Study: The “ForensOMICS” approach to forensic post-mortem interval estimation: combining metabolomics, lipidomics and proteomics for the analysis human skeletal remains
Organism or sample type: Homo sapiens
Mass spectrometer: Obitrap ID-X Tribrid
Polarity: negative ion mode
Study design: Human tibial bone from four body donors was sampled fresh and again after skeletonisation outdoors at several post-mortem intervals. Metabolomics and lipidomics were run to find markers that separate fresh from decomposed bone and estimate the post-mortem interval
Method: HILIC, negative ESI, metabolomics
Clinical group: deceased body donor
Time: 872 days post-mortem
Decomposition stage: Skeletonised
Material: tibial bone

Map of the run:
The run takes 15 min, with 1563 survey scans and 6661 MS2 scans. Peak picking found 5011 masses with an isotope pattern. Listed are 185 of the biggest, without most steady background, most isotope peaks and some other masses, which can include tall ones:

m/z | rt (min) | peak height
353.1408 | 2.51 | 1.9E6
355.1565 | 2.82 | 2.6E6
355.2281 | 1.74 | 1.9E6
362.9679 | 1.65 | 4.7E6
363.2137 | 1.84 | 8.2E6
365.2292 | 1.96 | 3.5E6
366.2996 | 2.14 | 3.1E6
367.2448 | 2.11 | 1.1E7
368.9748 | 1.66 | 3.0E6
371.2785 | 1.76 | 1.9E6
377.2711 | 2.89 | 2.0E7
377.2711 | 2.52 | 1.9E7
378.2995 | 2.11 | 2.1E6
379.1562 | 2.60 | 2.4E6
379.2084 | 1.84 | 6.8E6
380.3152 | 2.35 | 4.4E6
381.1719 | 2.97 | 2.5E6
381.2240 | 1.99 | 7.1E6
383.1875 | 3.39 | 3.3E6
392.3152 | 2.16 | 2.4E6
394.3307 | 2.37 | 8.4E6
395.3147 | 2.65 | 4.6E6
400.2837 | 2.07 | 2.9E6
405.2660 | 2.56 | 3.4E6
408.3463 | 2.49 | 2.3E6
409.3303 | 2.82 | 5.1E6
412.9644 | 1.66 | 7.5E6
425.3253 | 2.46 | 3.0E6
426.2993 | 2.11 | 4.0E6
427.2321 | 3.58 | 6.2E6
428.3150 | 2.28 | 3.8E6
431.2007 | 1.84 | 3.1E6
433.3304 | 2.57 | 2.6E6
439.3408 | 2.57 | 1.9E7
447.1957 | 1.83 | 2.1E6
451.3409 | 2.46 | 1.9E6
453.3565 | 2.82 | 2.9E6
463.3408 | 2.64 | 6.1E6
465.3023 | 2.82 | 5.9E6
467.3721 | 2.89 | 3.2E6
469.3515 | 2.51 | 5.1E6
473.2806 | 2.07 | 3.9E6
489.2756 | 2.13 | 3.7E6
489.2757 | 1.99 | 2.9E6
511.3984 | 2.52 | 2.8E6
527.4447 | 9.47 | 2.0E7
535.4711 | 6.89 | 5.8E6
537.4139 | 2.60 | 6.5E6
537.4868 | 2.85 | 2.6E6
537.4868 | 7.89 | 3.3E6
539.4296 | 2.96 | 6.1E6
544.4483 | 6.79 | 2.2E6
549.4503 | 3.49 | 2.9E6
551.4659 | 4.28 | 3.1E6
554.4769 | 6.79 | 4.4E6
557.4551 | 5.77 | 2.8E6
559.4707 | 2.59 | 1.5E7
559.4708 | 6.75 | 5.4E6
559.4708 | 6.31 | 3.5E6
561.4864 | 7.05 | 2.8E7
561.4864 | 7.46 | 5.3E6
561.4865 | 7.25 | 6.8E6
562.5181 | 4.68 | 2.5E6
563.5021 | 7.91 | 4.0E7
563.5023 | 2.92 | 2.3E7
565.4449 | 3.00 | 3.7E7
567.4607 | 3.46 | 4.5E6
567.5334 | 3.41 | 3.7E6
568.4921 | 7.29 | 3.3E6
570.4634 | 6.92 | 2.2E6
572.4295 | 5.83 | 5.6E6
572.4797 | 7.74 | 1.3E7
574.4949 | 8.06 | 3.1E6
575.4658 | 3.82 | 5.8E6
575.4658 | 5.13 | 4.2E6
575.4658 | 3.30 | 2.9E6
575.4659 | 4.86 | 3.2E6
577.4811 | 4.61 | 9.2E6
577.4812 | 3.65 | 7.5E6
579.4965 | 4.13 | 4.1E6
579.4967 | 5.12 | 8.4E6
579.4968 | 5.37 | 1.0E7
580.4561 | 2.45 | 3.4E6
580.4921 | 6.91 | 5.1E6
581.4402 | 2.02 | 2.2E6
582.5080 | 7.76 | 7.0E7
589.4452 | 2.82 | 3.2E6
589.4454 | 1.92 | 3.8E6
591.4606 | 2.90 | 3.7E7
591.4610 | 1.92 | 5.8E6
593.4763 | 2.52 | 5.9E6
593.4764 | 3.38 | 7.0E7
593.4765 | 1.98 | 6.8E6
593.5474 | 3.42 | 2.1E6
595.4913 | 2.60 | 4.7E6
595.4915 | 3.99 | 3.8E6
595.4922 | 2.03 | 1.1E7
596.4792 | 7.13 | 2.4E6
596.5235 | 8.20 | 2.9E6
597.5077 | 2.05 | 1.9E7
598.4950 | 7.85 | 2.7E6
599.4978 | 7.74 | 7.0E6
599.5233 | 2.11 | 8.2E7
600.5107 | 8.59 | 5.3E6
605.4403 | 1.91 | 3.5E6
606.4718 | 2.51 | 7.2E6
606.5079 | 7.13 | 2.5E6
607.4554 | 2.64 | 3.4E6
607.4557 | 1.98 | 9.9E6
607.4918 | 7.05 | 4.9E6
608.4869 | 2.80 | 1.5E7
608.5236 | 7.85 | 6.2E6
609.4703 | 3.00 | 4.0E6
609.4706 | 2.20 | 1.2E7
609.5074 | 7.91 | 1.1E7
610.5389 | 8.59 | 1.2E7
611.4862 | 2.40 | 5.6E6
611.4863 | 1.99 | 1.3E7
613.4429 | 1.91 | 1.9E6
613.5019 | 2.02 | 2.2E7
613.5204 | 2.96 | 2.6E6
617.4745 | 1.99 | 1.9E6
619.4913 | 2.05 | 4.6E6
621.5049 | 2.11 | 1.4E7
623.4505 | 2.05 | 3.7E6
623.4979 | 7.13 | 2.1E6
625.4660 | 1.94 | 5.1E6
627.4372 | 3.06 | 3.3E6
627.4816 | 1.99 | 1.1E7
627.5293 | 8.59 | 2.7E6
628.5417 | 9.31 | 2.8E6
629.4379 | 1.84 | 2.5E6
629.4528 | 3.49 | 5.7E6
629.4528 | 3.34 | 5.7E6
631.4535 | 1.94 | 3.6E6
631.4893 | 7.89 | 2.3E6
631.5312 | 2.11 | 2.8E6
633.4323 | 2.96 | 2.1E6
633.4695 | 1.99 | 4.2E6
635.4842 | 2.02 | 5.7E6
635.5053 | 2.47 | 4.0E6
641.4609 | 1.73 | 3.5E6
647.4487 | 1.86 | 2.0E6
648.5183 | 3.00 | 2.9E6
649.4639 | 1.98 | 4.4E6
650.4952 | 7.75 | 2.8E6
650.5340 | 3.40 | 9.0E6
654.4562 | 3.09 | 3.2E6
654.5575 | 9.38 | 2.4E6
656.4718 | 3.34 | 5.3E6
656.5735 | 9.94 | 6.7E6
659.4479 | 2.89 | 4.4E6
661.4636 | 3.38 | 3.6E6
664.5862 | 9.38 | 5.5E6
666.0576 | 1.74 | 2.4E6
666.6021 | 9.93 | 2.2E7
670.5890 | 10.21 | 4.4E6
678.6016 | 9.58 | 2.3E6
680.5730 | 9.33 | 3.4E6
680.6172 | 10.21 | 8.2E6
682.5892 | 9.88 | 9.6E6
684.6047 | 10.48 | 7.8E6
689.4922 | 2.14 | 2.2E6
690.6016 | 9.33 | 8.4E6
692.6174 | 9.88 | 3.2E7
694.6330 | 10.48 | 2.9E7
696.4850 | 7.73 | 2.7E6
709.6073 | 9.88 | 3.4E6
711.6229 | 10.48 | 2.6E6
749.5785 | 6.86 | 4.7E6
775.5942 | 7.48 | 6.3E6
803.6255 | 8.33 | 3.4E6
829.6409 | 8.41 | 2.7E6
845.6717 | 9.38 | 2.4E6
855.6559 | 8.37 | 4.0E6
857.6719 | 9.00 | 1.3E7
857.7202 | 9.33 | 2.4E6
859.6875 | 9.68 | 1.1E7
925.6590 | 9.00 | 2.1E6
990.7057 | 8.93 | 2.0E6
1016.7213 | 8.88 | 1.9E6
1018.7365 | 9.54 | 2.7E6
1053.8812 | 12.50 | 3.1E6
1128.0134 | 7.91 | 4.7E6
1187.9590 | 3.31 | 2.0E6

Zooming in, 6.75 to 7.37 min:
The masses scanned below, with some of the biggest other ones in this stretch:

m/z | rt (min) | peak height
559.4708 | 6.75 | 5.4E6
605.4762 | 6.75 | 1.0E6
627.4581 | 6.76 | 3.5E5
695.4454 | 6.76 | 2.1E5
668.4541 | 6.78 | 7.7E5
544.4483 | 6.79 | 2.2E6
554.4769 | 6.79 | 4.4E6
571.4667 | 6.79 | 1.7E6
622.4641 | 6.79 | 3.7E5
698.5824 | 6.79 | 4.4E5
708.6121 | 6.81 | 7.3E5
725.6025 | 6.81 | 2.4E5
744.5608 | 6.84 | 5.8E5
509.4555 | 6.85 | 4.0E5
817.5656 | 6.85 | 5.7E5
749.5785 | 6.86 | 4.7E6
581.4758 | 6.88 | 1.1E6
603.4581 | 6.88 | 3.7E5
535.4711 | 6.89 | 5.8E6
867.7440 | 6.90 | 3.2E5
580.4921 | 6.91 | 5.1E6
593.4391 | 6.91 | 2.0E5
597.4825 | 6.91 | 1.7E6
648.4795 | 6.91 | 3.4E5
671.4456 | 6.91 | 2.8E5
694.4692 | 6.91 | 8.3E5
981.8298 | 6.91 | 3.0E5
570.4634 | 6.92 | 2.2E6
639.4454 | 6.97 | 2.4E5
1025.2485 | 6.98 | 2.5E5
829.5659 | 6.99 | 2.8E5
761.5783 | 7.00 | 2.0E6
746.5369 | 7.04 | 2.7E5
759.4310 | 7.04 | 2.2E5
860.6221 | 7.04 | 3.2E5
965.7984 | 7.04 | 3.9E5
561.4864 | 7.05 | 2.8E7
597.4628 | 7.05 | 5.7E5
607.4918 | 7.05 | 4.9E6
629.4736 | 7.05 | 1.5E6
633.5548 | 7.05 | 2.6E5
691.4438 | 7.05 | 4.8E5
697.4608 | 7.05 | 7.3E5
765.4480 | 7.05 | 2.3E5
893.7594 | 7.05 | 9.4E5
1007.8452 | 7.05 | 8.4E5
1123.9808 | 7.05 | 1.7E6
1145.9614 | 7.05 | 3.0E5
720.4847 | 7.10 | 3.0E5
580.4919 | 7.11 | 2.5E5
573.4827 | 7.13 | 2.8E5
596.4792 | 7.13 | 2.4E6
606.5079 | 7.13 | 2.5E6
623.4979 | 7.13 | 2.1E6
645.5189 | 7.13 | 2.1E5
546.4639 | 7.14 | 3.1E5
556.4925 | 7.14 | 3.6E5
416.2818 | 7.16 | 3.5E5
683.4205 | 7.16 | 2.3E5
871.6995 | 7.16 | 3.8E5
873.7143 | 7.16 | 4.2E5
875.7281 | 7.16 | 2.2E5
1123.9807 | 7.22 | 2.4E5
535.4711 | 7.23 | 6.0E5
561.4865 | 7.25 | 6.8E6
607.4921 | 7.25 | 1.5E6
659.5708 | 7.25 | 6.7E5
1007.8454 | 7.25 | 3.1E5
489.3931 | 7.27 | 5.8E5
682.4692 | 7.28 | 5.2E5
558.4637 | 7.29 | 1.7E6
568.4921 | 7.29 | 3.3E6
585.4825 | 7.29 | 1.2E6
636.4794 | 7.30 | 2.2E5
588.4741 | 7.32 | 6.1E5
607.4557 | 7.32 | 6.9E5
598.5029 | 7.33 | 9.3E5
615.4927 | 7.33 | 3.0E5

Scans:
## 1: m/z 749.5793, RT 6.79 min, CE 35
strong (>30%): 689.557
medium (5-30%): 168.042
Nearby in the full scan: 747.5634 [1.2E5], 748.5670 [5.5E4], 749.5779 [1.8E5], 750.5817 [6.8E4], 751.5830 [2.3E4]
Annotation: sphingomyelin; SM 34:0;O2; C39H81N2O6P; [M+HCOO]-. Sum composition; the individual chains are not resolved.
Fragment ions:
689.557 C38H78N2O6P- loss of C2H4O2
168.042 C4H11NO4P-

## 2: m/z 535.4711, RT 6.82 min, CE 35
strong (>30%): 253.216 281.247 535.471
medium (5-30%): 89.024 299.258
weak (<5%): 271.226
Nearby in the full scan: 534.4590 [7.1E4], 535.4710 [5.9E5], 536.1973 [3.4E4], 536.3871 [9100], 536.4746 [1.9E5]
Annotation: Composition C34H63O4-; not identified further. Likely class: Fatty Acyls.
Fragment ions:
535.471 C34H63O4- precursor
299.258 C18H35O3-
281.247 C18H33O2-
271.226 C16H31O3-
253.216 C16H29O2-
89.024 C3H5O3-

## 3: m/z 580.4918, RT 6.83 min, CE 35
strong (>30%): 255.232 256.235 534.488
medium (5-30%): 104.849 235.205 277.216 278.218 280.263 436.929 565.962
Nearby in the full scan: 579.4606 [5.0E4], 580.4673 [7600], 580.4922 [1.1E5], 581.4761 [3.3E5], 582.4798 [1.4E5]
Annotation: Ion formula probably C35H66NO5-.
Fragment ions:
534.488 C34H64NO3- loss of CH2O2
280.263 C18H34NO-
277.216 C18H29O2-
255.232 C16H31O2-
235.205 C16H27O-

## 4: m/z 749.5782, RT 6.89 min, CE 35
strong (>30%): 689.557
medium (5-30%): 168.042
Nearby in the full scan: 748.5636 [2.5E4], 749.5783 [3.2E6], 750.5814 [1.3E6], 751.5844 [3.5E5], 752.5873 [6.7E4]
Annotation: Likely the lipid SM 34:0;O2 (C39H81N2O6P, [M+HCOO]-).
Fragment ions:
689.557 C38H78N2O6P- loss of C2H4O2
168.042 C4H11NO4P-

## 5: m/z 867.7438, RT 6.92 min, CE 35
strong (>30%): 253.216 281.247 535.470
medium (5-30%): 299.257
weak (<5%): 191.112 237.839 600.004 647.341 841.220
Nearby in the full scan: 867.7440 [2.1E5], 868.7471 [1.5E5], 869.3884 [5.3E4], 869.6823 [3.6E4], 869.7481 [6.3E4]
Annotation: Ion formula probably C56H99O6-. A better scan would help confirm this.
Fragment ions:
535.470 C34H63O4-
299.257 C18H35O3-
281.247 C18H33O2-
253.216 C16H29O2-

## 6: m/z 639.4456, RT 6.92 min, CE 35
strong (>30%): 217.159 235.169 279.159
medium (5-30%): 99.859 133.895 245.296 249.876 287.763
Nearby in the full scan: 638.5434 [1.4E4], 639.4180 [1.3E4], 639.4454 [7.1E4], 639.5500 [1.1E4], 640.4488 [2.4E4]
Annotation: Ion formula probably C36H63O9-. A better scan would help confirm this.
Fragment ions:
279.159 C16H23O4-
235.169 C15H23O2-
217.159 C15H21O-

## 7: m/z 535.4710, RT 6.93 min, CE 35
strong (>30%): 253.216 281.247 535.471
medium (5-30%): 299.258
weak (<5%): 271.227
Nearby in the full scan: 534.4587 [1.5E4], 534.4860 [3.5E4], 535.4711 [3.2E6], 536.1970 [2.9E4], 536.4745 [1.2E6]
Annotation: Composition C34H63O4-; not identified further. Likely class: Fatty Acyls.
Fragment ions:
535.471 C34H63O4- precursor
299.258 C18H35O3-
281.247 C18H33O2-
253.216 C16H29O2-

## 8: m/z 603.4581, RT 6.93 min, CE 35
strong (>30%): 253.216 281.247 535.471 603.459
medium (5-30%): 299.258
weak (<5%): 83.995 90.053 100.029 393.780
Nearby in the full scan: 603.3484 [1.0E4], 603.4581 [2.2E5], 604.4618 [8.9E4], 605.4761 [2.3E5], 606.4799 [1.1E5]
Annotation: Comes out with scan 2, and together they fit one molecule, C34H64O4, as [M-H]- there and [M-H+HCOONa]- here. The ion is then C35H64NaO6-.
Fragment ions:
603.459 C35H64NaO6- precursor
299.258 C18H35O3-

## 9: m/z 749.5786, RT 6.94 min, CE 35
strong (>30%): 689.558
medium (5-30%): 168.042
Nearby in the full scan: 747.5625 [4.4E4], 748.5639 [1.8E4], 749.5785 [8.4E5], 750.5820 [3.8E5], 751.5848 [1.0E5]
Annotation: Likely the lipid SM 34:0;O2 (C39H81N2O6P, [M+HCOO]-).
Fragment ions:
689.558 C38H78N2O6P- loss of C2H4O2
168.042 C4H11NO4P-

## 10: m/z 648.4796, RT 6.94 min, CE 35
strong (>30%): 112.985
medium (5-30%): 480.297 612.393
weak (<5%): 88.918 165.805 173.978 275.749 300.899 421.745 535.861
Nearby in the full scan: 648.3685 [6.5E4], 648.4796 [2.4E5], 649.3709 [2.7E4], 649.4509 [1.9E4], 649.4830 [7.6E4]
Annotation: Elutes with scan 3, and the two masses fit one molecule, C34H65NO3, as [M+HCOO]- there and [M+HCOO+HCOONa]- here. The ion is then C36H67NNaO7-.
Fragment ions:
480.297 C24H43NNaO7-
112.985 C2H2NaO4-

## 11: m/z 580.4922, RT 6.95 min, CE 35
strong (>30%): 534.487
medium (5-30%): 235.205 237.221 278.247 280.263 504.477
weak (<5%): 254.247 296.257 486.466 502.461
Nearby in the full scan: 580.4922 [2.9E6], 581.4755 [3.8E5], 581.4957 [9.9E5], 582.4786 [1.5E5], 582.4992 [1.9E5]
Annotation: Composition C35H66NO5-; not identified further. Likely class: Fatty Acyls.
Fragment ions:
534.487 C34H64NO3- loss of CH2O2
504.477 C33H62NO2- loss of C2H4O3
502.461 C33H60NO2- loss of C2H6O3
486.466 C33H60NO- loss of C2H6O4
280.263 C18H34NO-
278.247 C18H32NO-
237.221 C16H29O-
235.205 C16H27O-

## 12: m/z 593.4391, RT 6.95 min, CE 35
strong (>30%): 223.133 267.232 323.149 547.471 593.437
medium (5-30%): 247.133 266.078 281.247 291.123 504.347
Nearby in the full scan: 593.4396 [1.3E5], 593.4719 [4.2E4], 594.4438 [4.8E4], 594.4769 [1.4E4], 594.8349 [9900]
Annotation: Ion formula probably C35H61O7-. A better scan would help confirm this.
Fragment ions:
593.437 C35H61O7- precursor
323.149 C17H23O6-
291.123 C16H19O5-
281.247 C18H33O2-
267.232 C17H31O2-
247.133 C15H19O3-
223.133 C13H19O3-

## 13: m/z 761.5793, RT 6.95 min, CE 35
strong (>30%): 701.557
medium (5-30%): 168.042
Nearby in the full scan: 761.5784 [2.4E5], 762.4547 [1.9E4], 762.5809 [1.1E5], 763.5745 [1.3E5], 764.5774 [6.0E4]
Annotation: Likely the lipid PE-Cer 37:1;O2 (C39H79N2O6P, [M+CH3COO]-).
Fragment ions:
701.557 C39H78N2O6P- loss of C2H4O2
168.042 C4H11NO4P-

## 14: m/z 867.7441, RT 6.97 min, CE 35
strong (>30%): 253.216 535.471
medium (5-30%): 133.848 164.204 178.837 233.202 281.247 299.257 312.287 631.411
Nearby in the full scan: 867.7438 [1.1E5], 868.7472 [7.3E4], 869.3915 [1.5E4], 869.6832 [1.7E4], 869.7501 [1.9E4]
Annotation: Ion formula probably C56H99O6-. A better scan would help confirm this.
Fragment ions:
535.471 C34H63O4-
299.257 C18H35O3-
281.247 C18H33O2-
253.216 C16H29O2-

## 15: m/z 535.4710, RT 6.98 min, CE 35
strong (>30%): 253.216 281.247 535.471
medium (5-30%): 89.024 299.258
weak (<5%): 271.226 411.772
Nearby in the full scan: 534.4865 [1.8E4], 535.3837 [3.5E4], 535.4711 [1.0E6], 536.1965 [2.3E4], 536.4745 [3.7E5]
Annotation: Composition C34H63O4-; not identified further. Likely class: Fatty Acyls.
Fragment ions:
535.471 C34H63O4- precursor
299.258 C18H35O3-
281.247 C18H33O2-
253.216 C16H29O2-
89.024 C3H5O3-

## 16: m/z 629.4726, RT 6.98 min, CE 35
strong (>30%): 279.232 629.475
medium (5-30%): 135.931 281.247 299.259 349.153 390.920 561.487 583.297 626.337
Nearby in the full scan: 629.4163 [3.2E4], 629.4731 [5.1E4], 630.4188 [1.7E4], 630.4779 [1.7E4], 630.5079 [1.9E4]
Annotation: Composition C37H66NaO6-; not identified further. This ion alone may not settle the call.
Fragment ions:
629.475 C37H66NaO6- precursor
299.259 C18H35O3-

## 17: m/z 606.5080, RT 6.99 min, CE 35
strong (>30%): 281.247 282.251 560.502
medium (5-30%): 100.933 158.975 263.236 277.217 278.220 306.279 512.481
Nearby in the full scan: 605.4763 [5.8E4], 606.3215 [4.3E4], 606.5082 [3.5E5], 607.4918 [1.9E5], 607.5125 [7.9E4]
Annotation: Composition C37H68NO5-; not identified further. A better scan would help confirm this.
Fragment ions:
560.502 C36H66NO3- loss of CH2O2
512.481 C35H62NO- loss of C2H6O4
306.279 C20H36NO-
281.247 C18H33O2-
277.217 C18H29O2-
263.236 C18H31O-

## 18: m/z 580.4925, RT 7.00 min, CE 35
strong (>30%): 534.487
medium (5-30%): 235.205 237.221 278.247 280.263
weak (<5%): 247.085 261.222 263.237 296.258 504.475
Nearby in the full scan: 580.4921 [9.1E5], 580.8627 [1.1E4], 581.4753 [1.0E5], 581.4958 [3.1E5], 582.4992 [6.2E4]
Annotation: Composition C35H66NO5-; not identified further. Likely class: Fatty Acyls.
Fragment ions:
534.487 C34H64NO3- loss of CH2O2
280.263 C18H34NO-
278.247 C18H32NO-
237.221 C16H29O-
235.205 C16H27O-

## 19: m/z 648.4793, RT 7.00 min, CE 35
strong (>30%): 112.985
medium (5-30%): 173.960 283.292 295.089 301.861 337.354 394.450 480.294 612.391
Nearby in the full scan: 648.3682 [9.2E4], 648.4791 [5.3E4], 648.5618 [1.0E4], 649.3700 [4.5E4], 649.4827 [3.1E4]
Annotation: Appears at about the same time as scan 3, and together they fit one molecule, C34H65NO3, as [M+HCOO]- there and [M+HCOO+HCOONa]- here. So this ion is probably C36H67NNaO7-.
Fragment ions:
480.294 C24H43NNaO7-
112.985 C2H2NaO4-

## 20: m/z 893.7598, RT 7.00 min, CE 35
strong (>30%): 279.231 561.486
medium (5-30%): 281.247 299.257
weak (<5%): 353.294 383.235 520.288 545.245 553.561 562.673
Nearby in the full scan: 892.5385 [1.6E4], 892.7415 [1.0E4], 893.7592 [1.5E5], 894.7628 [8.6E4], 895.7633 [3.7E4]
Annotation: Ion formula probably C58H101O6-.
Fragment ions:
561.486 C36H65O4-
299.257 C18H35O3-
281.247 C18H33O2-
279.231 C18H31O2-

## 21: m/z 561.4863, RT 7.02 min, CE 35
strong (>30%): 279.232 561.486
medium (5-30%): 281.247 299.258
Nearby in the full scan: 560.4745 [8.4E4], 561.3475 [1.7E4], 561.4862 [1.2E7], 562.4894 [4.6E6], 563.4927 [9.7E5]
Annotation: Composition C36H65O4-; not identified further. Likely class: Fatty Acyls.
Fragment ions:
561.486 C36H65O4- precursor
299.258 C18H35O3-
281.247 C18H33O2-
279.232 C18H31O2-

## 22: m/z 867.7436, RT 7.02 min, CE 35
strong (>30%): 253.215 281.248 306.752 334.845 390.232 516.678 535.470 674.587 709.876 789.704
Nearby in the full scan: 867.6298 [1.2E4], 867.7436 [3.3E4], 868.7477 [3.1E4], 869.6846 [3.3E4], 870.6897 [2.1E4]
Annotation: Ion formula probably C56H99O6-. A better scan would help confirm this.

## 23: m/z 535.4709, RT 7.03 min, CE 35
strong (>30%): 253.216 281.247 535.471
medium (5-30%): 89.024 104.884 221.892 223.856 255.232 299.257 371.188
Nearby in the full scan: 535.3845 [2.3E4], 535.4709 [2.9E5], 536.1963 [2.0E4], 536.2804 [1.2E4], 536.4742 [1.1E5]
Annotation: Composition C34H63O4-; not identified further. Likely class: Fatty Acyls.
Fragment ions:
535.471 C34H63O4- precursor
299.257 C18H35O3-
281.247 C18H33O2-
255.232 C16H31O2-
253.216 C16H29O2-
89.024 C3H5O3-

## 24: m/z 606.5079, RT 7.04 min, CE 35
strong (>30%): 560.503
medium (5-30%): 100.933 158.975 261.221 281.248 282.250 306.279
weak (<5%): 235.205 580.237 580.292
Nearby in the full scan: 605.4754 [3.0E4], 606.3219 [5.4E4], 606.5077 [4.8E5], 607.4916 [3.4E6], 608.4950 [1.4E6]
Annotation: Composition C37H68NO5-; not identified further.
Fragment ions:
560.503 C36H66NO3- loss of CH2O2
306.279 C20H36NO-
281.248 C18H33O2-
261.221 C18H29O-
235.205 C16H27O-

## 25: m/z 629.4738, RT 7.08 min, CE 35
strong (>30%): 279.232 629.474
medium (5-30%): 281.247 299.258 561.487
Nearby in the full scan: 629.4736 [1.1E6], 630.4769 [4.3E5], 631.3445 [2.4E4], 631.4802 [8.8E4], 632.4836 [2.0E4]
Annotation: Appears at about the same time as scan 21, and together they fit one molecule, C36H66O4, as [M-H]- there and [M-H+HCOONa]- here. The ion is then C37H66NaO6-.
Fragment ions:
629.474 C37H66NaO6- precursor
299.258 C18H35O3-

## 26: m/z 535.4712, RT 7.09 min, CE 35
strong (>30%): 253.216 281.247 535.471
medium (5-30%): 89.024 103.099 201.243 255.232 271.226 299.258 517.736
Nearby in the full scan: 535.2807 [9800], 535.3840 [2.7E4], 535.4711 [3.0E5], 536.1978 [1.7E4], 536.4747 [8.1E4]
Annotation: Composition C34H63O4-; not identified further. Likely class: Fatty Acyls.
Fragment ions:
535.471 C34H63O4- precursor
299.258 C18H35O3-
281.247 C18H33O2-
271.226 C16H31O3-
255.232 C16H31O2-
253.216 C16H29O2-
89.024 C3H5O3-

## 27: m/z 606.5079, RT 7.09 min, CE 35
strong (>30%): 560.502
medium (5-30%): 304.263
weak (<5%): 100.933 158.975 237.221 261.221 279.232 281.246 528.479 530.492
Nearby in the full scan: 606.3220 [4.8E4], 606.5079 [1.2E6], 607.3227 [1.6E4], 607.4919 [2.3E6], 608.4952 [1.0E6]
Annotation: Composition C37H68NO5-; not identified further.
Fragment ions:
560.502 C36H66NO3- loss of CH2O2
304.263 C20H34NO-
237.221 C16H29O-

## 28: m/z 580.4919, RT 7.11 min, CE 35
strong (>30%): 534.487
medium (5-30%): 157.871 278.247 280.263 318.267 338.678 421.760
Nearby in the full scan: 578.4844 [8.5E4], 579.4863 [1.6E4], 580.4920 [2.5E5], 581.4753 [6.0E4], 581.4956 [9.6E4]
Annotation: Composition C35H66NO5-; not identified further.
Fragment ions:
534.487 C34H64NO3- loss of CH2O2
280.263 C18H34NO-
278.247 C18H32NO-

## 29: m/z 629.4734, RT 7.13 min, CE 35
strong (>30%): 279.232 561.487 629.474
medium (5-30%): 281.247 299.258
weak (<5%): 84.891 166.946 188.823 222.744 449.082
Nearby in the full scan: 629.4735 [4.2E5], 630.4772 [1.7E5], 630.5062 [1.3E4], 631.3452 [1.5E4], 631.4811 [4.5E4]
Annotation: Comes out with scan 21, and together they fit one molecule, C36H66O4, as [M-H]- there and [M-H+HCOONa]- here. The ion is then C37H66NaO6-.
Fragment ions:
629.474 C37H66NaO6- precursor
299.258 C18H35O3-

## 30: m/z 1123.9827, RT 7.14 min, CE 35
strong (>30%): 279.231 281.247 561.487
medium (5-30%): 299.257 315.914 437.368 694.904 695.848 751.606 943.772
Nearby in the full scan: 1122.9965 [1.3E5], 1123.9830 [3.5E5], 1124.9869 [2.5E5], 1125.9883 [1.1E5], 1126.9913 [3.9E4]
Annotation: Comes out with scan 21, and the two masses fit one molecule, C36H66O4, as [M-H]- there and [2M-H]- here. So this ion is probably C72H131O8-.
Fragment ions:
751.606 C45H83O8-
299.257 C18H35O3-
281.247 C18H33O2-
279.231 C18H31O2-

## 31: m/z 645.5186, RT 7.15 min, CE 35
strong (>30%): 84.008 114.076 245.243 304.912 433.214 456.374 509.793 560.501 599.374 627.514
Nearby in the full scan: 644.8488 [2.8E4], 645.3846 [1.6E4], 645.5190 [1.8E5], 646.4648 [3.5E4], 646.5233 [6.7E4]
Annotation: Ion formula probably C37H70N2NaO5-. This ion alone may not settle the call. Much of the strong signal is not assigned to this ion.

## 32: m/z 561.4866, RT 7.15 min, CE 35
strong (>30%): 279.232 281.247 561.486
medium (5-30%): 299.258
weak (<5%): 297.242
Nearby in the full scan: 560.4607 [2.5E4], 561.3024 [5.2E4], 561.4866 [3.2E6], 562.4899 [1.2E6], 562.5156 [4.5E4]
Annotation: Composition C36H65O4-; not identified further. Likely class: Fatty Acyls.
Fragment ions:
561.486 C36H65O4- precursor
299.258 C18H35O3-
297.242 C18H33O3-
281.247 C18H33O2-
279.232 C18H31O2-

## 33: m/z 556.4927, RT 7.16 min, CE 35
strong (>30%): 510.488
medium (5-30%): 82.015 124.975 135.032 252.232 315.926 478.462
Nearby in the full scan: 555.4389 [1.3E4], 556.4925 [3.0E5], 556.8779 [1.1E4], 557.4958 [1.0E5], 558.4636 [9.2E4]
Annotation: Composition C33H66NO5-; not identified further. Likely class: Sphingolipids.
Fragment ions:
510.488 C32H64NO3- loss of CH2O2
478.462 C31H60NO2- loss of C2H6O3
252.232 C16H30NO-

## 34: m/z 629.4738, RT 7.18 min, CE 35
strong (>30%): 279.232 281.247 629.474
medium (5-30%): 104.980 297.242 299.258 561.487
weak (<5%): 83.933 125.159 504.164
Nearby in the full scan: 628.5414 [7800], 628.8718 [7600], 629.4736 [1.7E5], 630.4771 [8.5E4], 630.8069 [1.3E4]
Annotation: Elutes with scan 21, and the two masses fit one molecule, C36H66O4, as [M-H]- there and [M-H+HCOONa]- here. So this ion is probably C37H66NaO6-.
Fragment ions:
629.474 C37H66NaO6- precursor
299.258 C18H35O3-

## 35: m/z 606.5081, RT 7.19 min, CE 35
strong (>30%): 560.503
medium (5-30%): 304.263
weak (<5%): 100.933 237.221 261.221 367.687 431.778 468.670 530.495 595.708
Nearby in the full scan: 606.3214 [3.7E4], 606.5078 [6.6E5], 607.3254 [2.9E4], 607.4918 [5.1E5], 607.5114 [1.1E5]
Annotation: Composition C37H68NO5-; not identified further. Likely class: Sphingolipids.
Fragment ions:
560.503 C36H66NO3- loss of CH2O2
530.495 C35H64NO2- loss of C2H4O3
304.263 C20H34NO-
261.221 C18H29O-
237.221 C16H29O-

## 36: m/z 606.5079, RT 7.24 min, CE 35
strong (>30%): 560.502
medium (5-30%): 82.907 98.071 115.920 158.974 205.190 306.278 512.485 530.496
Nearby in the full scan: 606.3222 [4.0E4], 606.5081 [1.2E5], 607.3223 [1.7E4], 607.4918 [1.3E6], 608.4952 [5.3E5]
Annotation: Composition C37H68NO5-; not identified further.
Fragment ions:
560.502 C36H66NO3- loss of CH2O2
530.496 C35H64NO2- loss of C2H4O3
512.485 C35H62NO- loss of C2H6O4
306.278 C20H36NO-

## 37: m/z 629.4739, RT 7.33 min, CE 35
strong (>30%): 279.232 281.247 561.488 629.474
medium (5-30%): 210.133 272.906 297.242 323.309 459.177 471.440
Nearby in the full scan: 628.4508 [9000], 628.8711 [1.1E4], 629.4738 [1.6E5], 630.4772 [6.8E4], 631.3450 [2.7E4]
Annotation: This mass peaks at the same time as that of scan 21, and the two masses fit one molecule, C36H66O4, as [M-H]- there and [M-H+HCOONa]- here. So this ion is probably C37H66NaO6-.
Fragment ions:
629.474 C37H66NaO6- precursor
471.440 C29H59O4-

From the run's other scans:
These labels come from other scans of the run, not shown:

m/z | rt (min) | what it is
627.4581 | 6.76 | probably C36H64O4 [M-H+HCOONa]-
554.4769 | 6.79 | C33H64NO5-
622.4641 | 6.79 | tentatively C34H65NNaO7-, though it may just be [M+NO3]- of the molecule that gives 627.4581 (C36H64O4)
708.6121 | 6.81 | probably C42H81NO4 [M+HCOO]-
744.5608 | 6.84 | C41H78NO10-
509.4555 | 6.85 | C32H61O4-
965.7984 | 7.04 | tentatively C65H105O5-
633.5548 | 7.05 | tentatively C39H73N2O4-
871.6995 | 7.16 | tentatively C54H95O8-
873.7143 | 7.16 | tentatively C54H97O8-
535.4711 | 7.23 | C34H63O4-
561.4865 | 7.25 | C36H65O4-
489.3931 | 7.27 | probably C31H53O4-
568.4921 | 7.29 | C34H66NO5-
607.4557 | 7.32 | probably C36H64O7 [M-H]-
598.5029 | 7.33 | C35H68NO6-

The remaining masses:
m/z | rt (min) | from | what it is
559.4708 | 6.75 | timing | probably [M-H]- of the molecule that gives 627.4581 (C36H64O4)
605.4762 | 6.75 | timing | probably [M+HCOO]- of the molecule that gives 627.4581 (C36H64O4)
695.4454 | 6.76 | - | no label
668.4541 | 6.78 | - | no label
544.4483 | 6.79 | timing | probably [M+Cl]- of the molecule that gives 554.4769 (C32H63NO3)
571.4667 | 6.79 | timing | probably [M+NO3]- of the molecule that gives 554.4769 (C32H63NO3)
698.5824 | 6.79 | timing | probably [M+Cl]- of the molecule that gives 708.6121 (C42H81NO4)
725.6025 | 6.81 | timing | probably [M+NO3]- of the molecule that gives 708.6121 (C42H81NO4)
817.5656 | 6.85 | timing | probably [M+HCOO+HCOONa]- of the molecule that gives 749.5785 (SM 34:0;O2)
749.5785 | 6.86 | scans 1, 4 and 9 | SM 34:0;O2, C39H81N2O6P [M+HCOO]-
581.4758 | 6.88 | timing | probably [M+HCOO]- of the molecule that gives 535.4711 (C34H64O4)
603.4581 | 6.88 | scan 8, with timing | probably [M-H+HCOONa]- of the molecule that gives 535.4711 (C34H64O4)
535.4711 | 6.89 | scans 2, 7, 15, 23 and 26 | C34H63O4-, which with 581.4758 and 603.4581 fits [M-H]- of C34H64O4
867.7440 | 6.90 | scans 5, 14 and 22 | tentatively C56H99O6-
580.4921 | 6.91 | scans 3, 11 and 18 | tentatively C35H66NO5-, which with 570.4634, 597.4825 and 648.4795 fits [M+HCOO]- of C34H65NO3
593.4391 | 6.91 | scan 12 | tentatively C35H61O7-
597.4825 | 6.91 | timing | probably [M+NO3]- of the molecule that gives 580.4921 (tentatively C34H65NO3)
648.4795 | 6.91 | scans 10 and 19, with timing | probably [M+HCOO+HCOONa]- of the molecule that gives 580.4921 (tentatively C34H65NO3)
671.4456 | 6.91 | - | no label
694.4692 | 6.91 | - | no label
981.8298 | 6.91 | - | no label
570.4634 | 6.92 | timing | probably [M+Cl]- of the molecule that gives 580.4921 (tentatively C34H65NO3)
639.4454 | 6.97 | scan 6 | tentatively C36H63O9-
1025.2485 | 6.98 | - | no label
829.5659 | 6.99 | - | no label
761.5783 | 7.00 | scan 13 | likely PE-Cer 37:1;O2, C39H79N2O6P [M+CH3COO]-
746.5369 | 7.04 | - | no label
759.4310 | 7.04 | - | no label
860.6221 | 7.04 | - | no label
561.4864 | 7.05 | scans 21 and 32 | C36H65O4-, which with 607.4918, 597.4628, 629.4736, 1123.9808 and 1145.9614 fits [M-H]- of C36H66O4
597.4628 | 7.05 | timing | probably [M+Cl]- of the molecule that gives 561.4864 (C36H66O4)
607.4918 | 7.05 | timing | probably [M+HCOO]- of the molecule that gives 561.4864 (C36H66O4)
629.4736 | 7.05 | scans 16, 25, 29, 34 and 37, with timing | probably [M-H+HCOONa]- of the molecule that gives 561.4864 (C36H66O4)
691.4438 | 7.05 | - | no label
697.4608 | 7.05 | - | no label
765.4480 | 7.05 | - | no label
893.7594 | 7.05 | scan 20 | tentatively C58H101O6-
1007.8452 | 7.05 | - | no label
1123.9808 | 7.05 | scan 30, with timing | probably [2M-H]- of the molecule that gives 561.4864 (C36H66O4)
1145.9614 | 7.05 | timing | probably [2M+Na-2H]- of the molecule that gives 561.4864 (C36H66O4)
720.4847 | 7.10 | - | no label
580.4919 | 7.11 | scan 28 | C35H66NO5-
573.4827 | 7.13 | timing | probably [M+NO3]- of the molecule that gives 556.4925 (C32H65NO3)
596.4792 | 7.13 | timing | probably [M+Cl]- of the molecule that gives 606.5079 (C36H67NO3)
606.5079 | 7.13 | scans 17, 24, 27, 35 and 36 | probably C37H68NO5-, which with 596.4792 and 623.4979 fits [M+HCOO]- of C36H67NO3
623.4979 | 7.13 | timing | probably [M+NO3]- of the molecule that gives 606.5079 (C36H67NO3)
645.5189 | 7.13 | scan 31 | tentatively C37H70N2NaO5- (the spectrum may be mixed)
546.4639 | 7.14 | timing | probably [M+Cl]- of the molecule that gives 556.4925 (C32H65NO3)
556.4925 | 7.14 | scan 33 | C33H66NO5-, which with 546.4639 and 573.4827 fits [M+HCOO]- of C32H65NO3
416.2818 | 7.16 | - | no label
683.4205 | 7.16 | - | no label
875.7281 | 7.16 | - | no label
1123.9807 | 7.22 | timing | probably [2M-H]- of the molecule that gives 561.4865 (C36H66O4)
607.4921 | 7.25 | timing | probably [M+HCOO]- of the molecule that gives 561.4865 (C36H66O4)
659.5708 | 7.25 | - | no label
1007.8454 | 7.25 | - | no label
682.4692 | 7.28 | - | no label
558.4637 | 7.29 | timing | probably [M+Cl]- of the molecule that gives 568.4921 (C33H65NO3)
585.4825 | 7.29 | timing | probably [M+NO3]- of the molecule that gives 568.4921 (C33H65NO3)
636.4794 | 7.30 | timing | probably [M+HCOO+HCOONa]- of the molecule that gives 568.4921 (C33H65NO3)
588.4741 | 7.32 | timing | probably [M+Cl]- of the molecule that gives 598.5029 (C34H67NO4)
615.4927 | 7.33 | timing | probably [M+NO3]- of the molecule that gives 598.5029 (C34H67NO4)

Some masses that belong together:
- At 6.76 min, 3 masses probably come from one molecule, C36H64O4: 627.4581 [M-H+HCOONa]-, 559.4708 [M-H]- and 605.4762 [M+HCOO]-.
- At 6.79 min, 3 masses probably come from one molecule, C32H63NO3: 554.4769 [M+HCOO]-, 544.4483 [M+Cl]- and 571.4667 [M+NO3]-.
- At 6.81 min, 3 masses probably come from one molecule, C42H81NO4: 708.6121 [M+HCOO]-, 698.5824 [M+Cl]- and 725.6025 [M+NO3]-.
- At 6.86 min, 2 masses probably come from one molecule, SM 34:0;O2 (C39H81N2O6P): 749.5785 [M+HCOO]- and 817.5656 [M+HCOO+HCOONa]-.
- At 6.89 min, 3 masses probably come from one molecule, C34H64O4: 535.4711 [M-H]-, 581.4758 [M+HCOO]- and 603.4581 [M-H+HCOONa]-.
- At 6.91 min, 4 masses probably come from one molecule, C34H65NO3: 580.4921 [M+HCOO]-, 570.4634 [M+Cl]-, 597.4825 [M+NO3]- and 648.4795 [M+HCOO+HCOONa]-.
- At 7.05 min, 6 masses probably come from one molecule, C36H66O4: 561.4864 [M-H]-, 607.4918 [M+HCOO]-, 597.4628 [M+Cl]-, 629.4736 [M-H+HCOONa]-, 1123.9808 [2M-H]- and 1145.9614 [2M+Na-2H]-.
- At 7.13 min, 3 masses probably come from one molecule, C36H67NO3: 606.5079 [M+HCOO]-, 596.4792 [M+Cl]- and 623.4979 [M+NO3]-.
- At 7.14 min, 3 masses probably come from one molecule, C32H65NO3: 556.4925 [M+HCOO]-, 546.4639 [M+Cl]- and 573.4827 [M+NO3]-.
- At 7.25 min, 3 masses probably come from one molecule, C36H66O4: 561.4865 [M-H]-, 607.4921 [M+HCOO]- and 1123.9807 [2M-H]-.
- At 7.29 min, 4 masses probably come from one molecule, C33H65NO3: 568.4921 [M+HCOO]-, 558.4637 [M+Cl]-, 585.4825 [M+NO3]- and 636.4794 [M+HCOO+HCOONa]-.
- At 7.33 min, 3 masses probably come from one molecule, C34H67NO4: 598.5029 [M+HCOO]-, 588.4741 [M+Cl]- and 615.4927 [M+NO3]-.